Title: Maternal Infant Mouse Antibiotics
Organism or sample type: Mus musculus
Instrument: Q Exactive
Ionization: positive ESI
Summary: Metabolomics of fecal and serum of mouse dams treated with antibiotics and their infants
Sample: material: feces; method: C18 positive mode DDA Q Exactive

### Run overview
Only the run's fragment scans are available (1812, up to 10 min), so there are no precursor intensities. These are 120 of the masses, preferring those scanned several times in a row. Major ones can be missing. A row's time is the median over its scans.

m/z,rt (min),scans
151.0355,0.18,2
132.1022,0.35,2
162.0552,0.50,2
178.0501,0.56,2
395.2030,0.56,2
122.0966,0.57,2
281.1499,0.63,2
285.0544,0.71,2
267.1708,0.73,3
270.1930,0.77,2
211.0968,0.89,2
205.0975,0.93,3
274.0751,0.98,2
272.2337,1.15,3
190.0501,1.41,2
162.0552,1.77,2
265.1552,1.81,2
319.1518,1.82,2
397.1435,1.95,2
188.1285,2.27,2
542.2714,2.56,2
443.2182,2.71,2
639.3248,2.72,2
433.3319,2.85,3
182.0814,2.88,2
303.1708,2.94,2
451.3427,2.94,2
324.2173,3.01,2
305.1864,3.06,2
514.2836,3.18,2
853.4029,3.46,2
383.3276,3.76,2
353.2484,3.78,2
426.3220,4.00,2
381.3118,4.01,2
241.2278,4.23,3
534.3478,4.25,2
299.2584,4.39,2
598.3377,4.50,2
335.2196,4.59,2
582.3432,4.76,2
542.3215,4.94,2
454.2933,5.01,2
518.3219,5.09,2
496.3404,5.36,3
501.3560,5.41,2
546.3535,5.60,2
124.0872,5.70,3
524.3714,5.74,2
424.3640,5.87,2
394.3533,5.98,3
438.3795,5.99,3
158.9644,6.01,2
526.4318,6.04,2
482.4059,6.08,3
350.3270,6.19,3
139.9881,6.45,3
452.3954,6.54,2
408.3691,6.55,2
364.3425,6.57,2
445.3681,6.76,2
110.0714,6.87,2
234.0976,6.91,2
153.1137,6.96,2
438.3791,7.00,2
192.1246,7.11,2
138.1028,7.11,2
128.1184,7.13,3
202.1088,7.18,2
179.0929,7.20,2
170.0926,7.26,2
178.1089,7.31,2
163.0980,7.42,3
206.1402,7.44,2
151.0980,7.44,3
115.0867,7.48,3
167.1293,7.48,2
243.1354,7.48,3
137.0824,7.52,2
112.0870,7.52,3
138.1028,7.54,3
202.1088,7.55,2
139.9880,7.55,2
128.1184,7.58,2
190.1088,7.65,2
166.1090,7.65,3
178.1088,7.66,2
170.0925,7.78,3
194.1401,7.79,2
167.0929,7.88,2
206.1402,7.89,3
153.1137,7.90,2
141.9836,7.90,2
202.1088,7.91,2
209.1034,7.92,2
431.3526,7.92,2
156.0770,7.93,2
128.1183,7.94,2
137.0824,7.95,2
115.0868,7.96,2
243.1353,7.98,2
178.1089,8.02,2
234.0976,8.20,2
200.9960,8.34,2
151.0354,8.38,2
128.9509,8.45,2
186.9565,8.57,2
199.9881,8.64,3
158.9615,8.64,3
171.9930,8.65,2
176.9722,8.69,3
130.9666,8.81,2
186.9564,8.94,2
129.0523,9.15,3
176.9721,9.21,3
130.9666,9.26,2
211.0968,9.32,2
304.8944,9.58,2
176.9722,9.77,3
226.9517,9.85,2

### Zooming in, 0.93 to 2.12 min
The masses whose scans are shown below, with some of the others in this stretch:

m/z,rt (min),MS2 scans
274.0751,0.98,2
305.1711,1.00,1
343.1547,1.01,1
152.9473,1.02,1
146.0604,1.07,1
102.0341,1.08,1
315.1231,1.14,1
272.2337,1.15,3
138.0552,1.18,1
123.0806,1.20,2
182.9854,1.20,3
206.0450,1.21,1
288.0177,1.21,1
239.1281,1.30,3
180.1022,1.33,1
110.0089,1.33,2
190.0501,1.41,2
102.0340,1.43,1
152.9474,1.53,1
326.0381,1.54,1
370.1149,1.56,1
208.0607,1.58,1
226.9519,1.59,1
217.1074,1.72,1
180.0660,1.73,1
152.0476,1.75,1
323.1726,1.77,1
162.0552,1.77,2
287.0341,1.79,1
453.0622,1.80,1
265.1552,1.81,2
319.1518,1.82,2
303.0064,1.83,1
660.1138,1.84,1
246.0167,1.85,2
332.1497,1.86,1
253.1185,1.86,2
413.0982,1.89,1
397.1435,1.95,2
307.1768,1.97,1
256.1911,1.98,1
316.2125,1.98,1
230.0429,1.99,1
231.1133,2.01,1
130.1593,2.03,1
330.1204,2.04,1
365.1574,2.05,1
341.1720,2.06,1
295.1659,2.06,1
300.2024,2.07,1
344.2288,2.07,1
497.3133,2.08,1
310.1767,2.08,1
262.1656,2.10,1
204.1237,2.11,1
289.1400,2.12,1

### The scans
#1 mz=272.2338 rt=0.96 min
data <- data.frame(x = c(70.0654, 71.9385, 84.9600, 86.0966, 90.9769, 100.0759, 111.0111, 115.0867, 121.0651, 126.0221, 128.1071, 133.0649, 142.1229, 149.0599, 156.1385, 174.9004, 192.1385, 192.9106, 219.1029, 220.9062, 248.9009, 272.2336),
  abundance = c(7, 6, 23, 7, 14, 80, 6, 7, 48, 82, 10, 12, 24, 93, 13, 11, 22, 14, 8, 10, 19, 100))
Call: Composition C14H30N3O2+; not identified further. This scan alone may not settle the call. Estimated probability 0.96.
Annotated peaks:
  272.2336 C14H30N3O2+ (precursor)
  156.1385 C9H18NO+
  149.0599 C9H9O2+
  142.1229 C8H16NO+
  133.0649 C9H9O+
  128.1071 C7H14NO+
  121.0651 C8H9O+
  115.0867 C5H11N2O+
  100.0759 C5H10NO+
  86.0966 C5H12N+
  70.0654 C4H8N+

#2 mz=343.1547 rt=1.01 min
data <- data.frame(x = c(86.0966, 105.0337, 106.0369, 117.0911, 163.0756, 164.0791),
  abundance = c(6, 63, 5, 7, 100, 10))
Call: Tentatively Di(propylene glycol) dibenzoate, CC(COCC(C)OC(=O)c1ccccc1)OC(=O)c1ccccc1 or a related isomer (C20H22O5, [M+H]+). This scan alone may not settle the call. Estimated probability 0.60.
Candidates for C20H22O5 [M+H]+, with the chance of each:
  Di(propylene glycol) dibenzoate, CC(COCC(C)OC(=O)c1ccccc1)OC(=O)c1ccccc1 (39%)
  2-(2-benzoyloxypropoxy)propyl benzoate, CC(COC(=O)c1ccccc1)OCC(C)OC(=O)c1ccccc1 (23%)
  3-(3-benzoyloxypropoxy)propyl benzoate, O=C(OCCCOCCCOC(=O)c1ccccc1)c1ccccc1 (9%)
  3-(2-benzoyloxypropoxy)propyl benzoate, CC(COCCCOC(=O)c1ccccc1)OC(=O)c1ccccc1 (3%)
  something else (26%)
Annotated peaks:
  163.0756 C10H11O2+
  117.0911 C6H13O2+
  105.0337 C7H5O+

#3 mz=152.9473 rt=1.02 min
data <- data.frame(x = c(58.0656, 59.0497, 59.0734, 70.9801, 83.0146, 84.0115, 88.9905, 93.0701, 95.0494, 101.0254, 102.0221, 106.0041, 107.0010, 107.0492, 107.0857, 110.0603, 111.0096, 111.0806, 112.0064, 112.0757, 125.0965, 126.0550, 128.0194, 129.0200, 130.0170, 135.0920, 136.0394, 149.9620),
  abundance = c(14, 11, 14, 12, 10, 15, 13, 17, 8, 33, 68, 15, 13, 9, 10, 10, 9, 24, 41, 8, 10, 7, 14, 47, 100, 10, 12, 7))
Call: No annotation.

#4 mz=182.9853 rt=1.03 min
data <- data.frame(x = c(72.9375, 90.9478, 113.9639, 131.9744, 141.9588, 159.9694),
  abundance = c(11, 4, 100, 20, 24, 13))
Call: Reads as inorganic or metal-containing ion. Estimated probability 0.80.

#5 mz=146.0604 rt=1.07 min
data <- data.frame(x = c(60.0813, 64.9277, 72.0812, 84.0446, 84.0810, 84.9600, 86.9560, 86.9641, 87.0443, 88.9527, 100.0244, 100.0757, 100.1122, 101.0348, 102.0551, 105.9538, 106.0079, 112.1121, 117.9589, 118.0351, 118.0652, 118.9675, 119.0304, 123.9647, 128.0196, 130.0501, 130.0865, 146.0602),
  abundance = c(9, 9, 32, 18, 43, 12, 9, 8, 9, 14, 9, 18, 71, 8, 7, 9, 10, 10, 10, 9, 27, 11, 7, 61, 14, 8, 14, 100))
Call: Composition C9H8NO+; not identified further. This scan alone may not settle the call. Much of the strong signal is not assigned to this ion.

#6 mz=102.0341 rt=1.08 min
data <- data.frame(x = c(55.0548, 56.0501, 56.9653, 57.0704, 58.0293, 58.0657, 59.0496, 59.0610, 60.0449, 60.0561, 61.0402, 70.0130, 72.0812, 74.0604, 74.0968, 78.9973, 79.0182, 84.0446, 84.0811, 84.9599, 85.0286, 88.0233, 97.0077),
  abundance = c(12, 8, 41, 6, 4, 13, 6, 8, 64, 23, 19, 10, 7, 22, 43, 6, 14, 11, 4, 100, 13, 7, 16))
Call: No confident match or formula.

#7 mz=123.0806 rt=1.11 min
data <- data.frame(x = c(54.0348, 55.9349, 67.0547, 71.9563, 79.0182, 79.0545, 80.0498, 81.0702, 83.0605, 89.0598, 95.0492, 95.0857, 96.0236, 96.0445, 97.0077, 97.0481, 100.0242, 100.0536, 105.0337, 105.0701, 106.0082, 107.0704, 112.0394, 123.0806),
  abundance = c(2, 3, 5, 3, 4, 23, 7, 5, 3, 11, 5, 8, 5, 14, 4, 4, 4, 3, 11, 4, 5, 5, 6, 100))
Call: Composition C8H11O+; not identified further. Possibly formed in the source.

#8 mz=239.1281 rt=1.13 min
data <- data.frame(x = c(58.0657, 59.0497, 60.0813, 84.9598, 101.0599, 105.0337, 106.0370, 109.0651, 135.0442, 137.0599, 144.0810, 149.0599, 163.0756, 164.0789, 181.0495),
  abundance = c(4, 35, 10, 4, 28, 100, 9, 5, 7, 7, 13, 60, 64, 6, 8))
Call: Likely formula C13H18O4 ([M+H]+, ion C13H19O4+). Estimated probability 0.70.
Annotated peaks:
  181.0495 C9H9O4+
  163.0756 C10H11O2+
  149.0599 C9H9O2+
  137.0599 C8H9O2+
  135.0442 C8H7O2+
  109.0651 C7H9O+
  105.0337 C7H5O+
  101.0599 C5H9O2+
  59.0497 C3H7O+

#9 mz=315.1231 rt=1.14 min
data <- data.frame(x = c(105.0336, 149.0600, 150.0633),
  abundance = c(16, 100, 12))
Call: Likely Diethylene glycol dibenzoate, O=C(OCCOCCOC(=O)c1ccccc1)c1ccccc1 (C18H18O5, [M+H]+). Estimated probability 0.84.
Candidates for C18H18O5 [M+H]+, with the chance of each:
  Diethylene glycol dibenzoate, O=C(OCCOCCOC(=O)c1ccccc1)c1ccccc1 (84%)
  something else (16%)
Annotated peaks:
  149.0600 C9H9O2+
  105.0336 C7H5O+ benzoyl

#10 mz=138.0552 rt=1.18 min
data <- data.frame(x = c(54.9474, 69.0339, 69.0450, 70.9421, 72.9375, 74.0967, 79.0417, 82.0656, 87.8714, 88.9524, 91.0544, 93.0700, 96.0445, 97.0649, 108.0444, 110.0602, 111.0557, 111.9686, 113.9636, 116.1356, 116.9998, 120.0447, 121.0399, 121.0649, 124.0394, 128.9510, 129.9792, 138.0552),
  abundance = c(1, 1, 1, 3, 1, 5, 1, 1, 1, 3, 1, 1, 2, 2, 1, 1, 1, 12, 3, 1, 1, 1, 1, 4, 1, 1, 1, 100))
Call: Composition C7H8NO2+; not identified further.

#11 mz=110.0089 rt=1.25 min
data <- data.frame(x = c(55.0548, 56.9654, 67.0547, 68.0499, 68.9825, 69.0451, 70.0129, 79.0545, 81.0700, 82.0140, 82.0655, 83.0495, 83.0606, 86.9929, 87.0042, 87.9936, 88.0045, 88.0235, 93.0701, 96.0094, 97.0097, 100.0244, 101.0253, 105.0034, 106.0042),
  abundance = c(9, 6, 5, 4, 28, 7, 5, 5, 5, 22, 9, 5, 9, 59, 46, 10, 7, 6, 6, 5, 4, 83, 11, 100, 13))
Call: Likely magnesium adduct ion: MgC3H4NO2+. Estimated probability 0.96.

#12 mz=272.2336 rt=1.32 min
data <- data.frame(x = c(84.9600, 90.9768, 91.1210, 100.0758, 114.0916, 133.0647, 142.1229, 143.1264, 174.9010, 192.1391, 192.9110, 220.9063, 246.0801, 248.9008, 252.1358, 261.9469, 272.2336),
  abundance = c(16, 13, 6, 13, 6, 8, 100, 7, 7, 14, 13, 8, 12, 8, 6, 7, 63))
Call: Ion formula probably C14H30N3O2+. This scan alone may not settle the call. Estimated probability 0.72.
Annotated peaks:
  272.2336 C14H30N3O2+ (precursor)
  142.1229 C8H16NO+
  133.0647 C9H9O+
  114.0916 C6H12NO+
  100.0758 C5H10NO+

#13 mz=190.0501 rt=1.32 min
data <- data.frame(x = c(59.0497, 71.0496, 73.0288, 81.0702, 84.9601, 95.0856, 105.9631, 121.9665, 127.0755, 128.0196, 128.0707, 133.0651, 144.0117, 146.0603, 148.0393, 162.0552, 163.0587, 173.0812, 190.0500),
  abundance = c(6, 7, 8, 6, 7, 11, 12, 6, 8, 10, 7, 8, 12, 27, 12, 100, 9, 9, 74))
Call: Likely formula C10H7NO3 ([M+H]+, ion C10H8NO3+). Estimated probability 0.91.
Candidates for C10H7NO3 [M+H]+, with the chance of each:
  Kynurenic acid, O=C(O)c1cc(=O)c2ccccc2[nH]1 (11%)
  8-hydroxy-2-quinolinecarboxylic acid, O=C(O)c1ccc2cccc(O)c2n1 (5%)
  something else (84%)
Annotated peaks:
  190.0500 C10H8NO3+ (precursor)
  162.0552 C9H8NO2+
  148.0393 C8H6NO2+
  146.0603 C9H8NO+

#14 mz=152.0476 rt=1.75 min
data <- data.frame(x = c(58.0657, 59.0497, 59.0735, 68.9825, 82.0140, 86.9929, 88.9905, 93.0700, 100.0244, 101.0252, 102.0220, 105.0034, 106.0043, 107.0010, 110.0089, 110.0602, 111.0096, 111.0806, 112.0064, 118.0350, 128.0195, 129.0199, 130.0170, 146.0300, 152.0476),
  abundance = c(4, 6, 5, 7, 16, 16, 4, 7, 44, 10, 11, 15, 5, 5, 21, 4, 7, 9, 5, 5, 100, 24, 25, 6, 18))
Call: By mass alone: 59.0497 C3H7O+.

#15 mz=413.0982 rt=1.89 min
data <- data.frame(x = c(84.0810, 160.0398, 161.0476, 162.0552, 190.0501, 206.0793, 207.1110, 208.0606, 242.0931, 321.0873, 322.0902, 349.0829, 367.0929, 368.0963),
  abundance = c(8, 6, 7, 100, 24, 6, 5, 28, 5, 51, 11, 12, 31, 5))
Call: Ion formula probably C20H17N2O8+. Estimated probability 0.65.
Annotated peaks:
  367.0929 C19H15N2O6+
  349.0829 C19H13N2O5+
  321.0873 C18H13N2O4+
  208.0606 C10H10NO4+
  190.0501 C10H8NO3+
  162.0552 C9H8NO2+
  160.0398 C9H6NO2+

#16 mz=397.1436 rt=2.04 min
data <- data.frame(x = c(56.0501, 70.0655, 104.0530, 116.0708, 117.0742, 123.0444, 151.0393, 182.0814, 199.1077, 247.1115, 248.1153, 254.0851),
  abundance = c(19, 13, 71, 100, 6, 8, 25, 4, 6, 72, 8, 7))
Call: Likely formula C18H24N2O6S ([M+H]+, ion C18H25N2O6S+). Estimated probability 0.98. Class: Carboxylic acids and derivatives.
Annotated peaks:
  254.0851 C12H16NO3S+
  247.1115 C10H19N2O3S+
  199.1077 C9H15N2O3+
  182.0814 C9H12NO3+
  151.0393 C8H7O3+
  123.0444 C7H7O2+
  116.0708 C5H10NO2+
  104.0530 C4H10NS+
  70.0655 C4H8N+
  56.0501 C3H6N+

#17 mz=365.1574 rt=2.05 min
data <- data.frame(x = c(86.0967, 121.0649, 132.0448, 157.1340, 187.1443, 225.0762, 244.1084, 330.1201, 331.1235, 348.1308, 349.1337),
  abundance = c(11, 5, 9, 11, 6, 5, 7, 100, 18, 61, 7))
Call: Ion formula probably C15H21N6O5+. This scan alone may not settle the call. Estimated probability 0.70.
Annotated peaks:
  348.1308 C15H18N5O5+
  330.1201 C15H16N5O4+
  244.1084 C13H14N3O2+
  225.0762 C11H13O5+
  157.1340 C8H17N2O+
  132.0448 C8H6NO+
  121.0649 C8H9O+
  86.0967 C5H12N+

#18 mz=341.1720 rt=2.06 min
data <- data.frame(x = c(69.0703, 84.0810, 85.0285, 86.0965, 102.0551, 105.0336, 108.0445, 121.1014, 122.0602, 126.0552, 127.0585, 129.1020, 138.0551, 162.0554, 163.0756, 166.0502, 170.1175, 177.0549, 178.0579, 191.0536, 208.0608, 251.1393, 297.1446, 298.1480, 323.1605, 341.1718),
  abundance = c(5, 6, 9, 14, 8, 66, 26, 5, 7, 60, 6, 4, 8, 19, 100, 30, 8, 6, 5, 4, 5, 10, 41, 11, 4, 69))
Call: Ion formula probably C16H25N2O6+. Estimated probability 0.50.
Annotated peaks:
  341.1718 C16H25N2O6+ (precursor)
  323.1605 C16H23N2O5+
  297.1446 C14H21N2O5+
  251.1393 C13H19N2O3+
  208.0608 C10H10NO4+
  177.0549 C10H9O3+
  170.1175 C9H16NO2+
  166.0502 C8H8NO3+
  163.0756 C10H11O2+
  162.0554 C9H8NO2+
  138.0551 C7H8NO2+
  129.1020 C6H13N2O+
  126.0552 C6H8NO2+
  122.0602 C7H8NO+
  121.1014 C9H13+
  108.0445 C6H6NO+
  105.0336 C7H5O+
  102.0551 C4H8NO2+
  86.0965 C5H12N+
  85.0285 C4H5O2+
  84.0810 C5H10N+
  69.0703 C5H9+

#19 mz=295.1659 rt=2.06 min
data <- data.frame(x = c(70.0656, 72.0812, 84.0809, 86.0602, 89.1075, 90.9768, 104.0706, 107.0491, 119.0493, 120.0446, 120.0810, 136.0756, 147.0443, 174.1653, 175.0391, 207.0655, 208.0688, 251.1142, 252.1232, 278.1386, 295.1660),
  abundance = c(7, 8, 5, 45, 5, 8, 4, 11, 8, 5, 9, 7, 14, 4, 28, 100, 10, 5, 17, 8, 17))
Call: Tentatively Sinapoylputrescine, COc1cc(C=CC(=O)NCCCCN)cc(OC)c1O (C15H22N2O4, [M+H]+). Estimated probability 0.68.
Candidates for C15H22N2O4 [M+H]+, with the chance of each:
  Sinapoylputrescine, COc1cc(C=CC(=O)NCCCCN)cc(OC)c1O (68%)
  something else (32%)
Annotated peaks:
  295.1660 C15H23N2O4+ (precursor)
  278.1386 C15H20NO4+
  252.1232 C13H18NO4+
  207.0655 C11H11O4+
  147.0443 C9H7O2+
  136.0756 C8H10NO+
  120.0810 C8H10N+
  120.0446 C7H6NO+
  119.0493 C8H7O+
  107.0491 C7H7O+
  104.0706 C4H10NO2+
  89.1075 C4H13N2+
  86.0602 C4H8NO+
  84.0809 C5H10N+
  72.0812 C4H10N+
  70.0656 C4H8N+

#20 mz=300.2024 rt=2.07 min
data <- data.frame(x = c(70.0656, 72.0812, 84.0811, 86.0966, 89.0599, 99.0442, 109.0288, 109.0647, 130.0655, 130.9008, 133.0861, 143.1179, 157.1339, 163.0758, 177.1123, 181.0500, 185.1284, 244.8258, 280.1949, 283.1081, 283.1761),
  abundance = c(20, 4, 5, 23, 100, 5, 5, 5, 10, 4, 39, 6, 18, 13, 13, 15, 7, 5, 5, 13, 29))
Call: Composition C12H30NO7+; not identified further. Estimated probability 1.00. Class: Organooxygen compounds.
Annotated peaks:
  283.1761 C12H27O7+
  163.0758 C10H11O2+
  133.0861 C6H13O3+
  109.0647 C7H9O+
  109.0288 C6H5O2+
  99.0442 C5H7O2+
  89.0599 C4H9O2+

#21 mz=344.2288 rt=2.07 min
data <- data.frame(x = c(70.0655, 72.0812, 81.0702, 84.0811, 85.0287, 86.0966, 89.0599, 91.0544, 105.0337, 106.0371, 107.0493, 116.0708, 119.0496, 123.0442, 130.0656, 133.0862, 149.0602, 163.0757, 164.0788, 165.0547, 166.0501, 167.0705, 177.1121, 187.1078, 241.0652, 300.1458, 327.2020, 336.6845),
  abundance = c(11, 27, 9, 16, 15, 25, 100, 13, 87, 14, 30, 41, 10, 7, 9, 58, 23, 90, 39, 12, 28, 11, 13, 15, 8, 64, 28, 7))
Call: Composition C14H34NO8+; not identified further. Estimated probability 0.96. Class: Organooxygen compounds. This scan alone may not settle the call.
Annotated peaks:
  327.2020 C14H31O8+
  177.1121 C8H17O4+
  167.0705 C9H11O3+
  165.0547 C9H9O3+
  163.0757 C10H11O2+
  149.0602 C9H9O2+
  133.0862 C6H13O3+
  123.0442 C7H7O2+
  119.0496 C8H7O+
  107.0493 C7H7O+
  105.0337 C7H5O+
  91.0544 C7H7+
  89.0599 C4H9O2+
  85.0287 C4H5O2+
  81.0702 C6H9+

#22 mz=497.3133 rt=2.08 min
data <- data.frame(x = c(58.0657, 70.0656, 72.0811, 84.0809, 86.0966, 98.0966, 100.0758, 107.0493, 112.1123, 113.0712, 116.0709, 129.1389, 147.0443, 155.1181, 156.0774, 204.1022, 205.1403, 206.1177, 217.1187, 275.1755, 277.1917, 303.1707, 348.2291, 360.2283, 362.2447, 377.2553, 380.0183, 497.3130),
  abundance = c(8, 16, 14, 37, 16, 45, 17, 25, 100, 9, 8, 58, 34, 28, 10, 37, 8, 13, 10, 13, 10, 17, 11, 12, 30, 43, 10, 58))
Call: Likely formula C28H40N4O4 ([M+H]+, ion C28H41N4O4+). Estimated probability 0.91.
Candidates for C28H40N4O4 [M+H]+, with the chance of each:
  O=C1CC(c2ccc(O)cc2)NCCCNCCCCN(C(=O)CCc2ccc(O)cc2)CCCN1 (in silico) (20%)
  something else (80%)
Annotated peaks:
  497.3130 C28H41N4O4+ (precursor)
  377.2553 C20H33N4O3+
  362.2447 C20H32N3O3+
  360.2283 C20H30N3O3+
  348.2291 C19H30N3O3+
  303.1707 C17H23N2O3+
  277.1917 C16H25N2O2+
  275.1755 C16H23N2O2+
  217.1187 C9H17N2O4+
  206.1177 C12H16NO2+
  204.1022 C12H14NO2+
  156.0774 C6H10N3O2+
  155.1181 C8H15N2O+
  147.0443 C9H7O2+
  129.1389 C7H17N2+
  116.0709 C5H10NO2+
  113.0712 C5H9N2O+
  112.1123 C7H14N+
  107.0493 C7H7O+
  100.0758 C5H10NO+
  98.0966 C6H12N+
  86.0966 C5H12N+
  84.0809 C5H10N+
  72.0811 C4H10N+
  70.0656 C4H8N+
  58.0657 C3H8N+

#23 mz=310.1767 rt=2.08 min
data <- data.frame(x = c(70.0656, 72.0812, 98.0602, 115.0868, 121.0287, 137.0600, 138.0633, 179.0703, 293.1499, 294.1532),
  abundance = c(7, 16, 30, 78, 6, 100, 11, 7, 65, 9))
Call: Likely formula C15H23N3O4 ([M+H]+, ion C15H24N3O4+). Estimated probability 0.80.
Candidates for C15H23N3O4 [M+H]+, with the chance of each:
  COc1cc(CCC(=O)NCCCCNC(N)=O)ccc1O (in silico) (12%)
  something else (88%)
Annotated peaks:
  293.1499 C15H21N2O4+
  179.0703 C10H11O3+
  137.0600 C8H9O2+
  121.0287 C7H5O2+
  115.0868 C5H11N2O+
  98.0602 C5H8NO+
  72.0812 C4H10N+
  70.0656 C4H8N+

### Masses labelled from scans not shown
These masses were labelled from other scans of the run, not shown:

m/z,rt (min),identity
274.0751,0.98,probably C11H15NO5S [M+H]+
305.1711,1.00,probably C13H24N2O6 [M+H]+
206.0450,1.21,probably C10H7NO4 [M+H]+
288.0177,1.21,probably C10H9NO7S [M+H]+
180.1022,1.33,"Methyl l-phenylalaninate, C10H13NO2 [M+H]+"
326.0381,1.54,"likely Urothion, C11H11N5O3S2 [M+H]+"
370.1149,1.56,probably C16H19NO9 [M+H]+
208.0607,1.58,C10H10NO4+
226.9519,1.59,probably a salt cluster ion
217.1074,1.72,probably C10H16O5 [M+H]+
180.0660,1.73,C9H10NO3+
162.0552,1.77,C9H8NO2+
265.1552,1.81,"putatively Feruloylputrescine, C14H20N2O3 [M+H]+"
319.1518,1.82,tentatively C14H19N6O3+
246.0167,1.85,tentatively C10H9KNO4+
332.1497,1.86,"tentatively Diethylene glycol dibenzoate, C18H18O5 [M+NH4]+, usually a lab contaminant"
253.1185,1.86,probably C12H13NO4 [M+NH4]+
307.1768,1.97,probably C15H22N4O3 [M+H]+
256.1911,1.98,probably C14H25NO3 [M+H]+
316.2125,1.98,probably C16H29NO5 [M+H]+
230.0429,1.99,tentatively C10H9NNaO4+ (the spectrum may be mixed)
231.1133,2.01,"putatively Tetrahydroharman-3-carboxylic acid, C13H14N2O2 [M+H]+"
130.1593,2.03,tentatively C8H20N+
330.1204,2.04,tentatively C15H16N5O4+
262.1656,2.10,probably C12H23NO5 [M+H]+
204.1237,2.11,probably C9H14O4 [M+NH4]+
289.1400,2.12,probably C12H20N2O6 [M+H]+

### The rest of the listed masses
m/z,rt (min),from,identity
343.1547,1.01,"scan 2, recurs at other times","tentatively Di(propylene glycol) dibenzoate or an isomer, C20H22O5 [M+H]+, usually a lab contaminant (perhaps background, or a peak's tail)"
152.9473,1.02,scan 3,unknown
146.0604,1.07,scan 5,probably C9H8NO+ (the spectrum may be mixed)
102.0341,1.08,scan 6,unknown
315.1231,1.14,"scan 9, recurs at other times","likely Diethylene glycol dibenzoate, C18H18O5 [M+H]+, usually a lab contaminant (perhaps background, or a peak's tail)"
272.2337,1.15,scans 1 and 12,probably C14H30N3O2+
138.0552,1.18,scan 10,probably C7H8NO2+
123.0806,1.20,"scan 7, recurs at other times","probably C8H11O+ (perhaps background, or a peak's tail)"
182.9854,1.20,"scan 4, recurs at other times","probably an inorganic or metal-containing ion (perhaps background, or a peak's tail)"
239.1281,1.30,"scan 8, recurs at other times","probably C13H18O4 [M+H]+ (perhaps background, or a peak's tail)"
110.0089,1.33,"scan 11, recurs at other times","probably a magnesium adduct ion (perhaps background, or a peak's tail)"
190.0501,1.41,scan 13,probably C10H7NO3 [M+H]+
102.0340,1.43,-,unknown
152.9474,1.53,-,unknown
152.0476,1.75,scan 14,unknown
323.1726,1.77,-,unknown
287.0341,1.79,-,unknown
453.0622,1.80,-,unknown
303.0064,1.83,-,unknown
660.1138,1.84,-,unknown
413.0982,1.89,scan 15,tentatively C20H17N2O8+
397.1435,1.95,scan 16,probably C18H24N2O6S [M+H]+
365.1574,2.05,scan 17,tentatively C15H21N6O5+
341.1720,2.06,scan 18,tentatively C16H25N2O6+
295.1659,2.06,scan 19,"tentatively Sinapoylputrescine, C15H22N2O4 [M+H]+"
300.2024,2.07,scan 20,C12H30NO7+
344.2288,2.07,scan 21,probably C14H34NO8+
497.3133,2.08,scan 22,probably C28H40N4O4 [M+H]+
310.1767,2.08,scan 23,probably C15H23N3O4 [M+H]+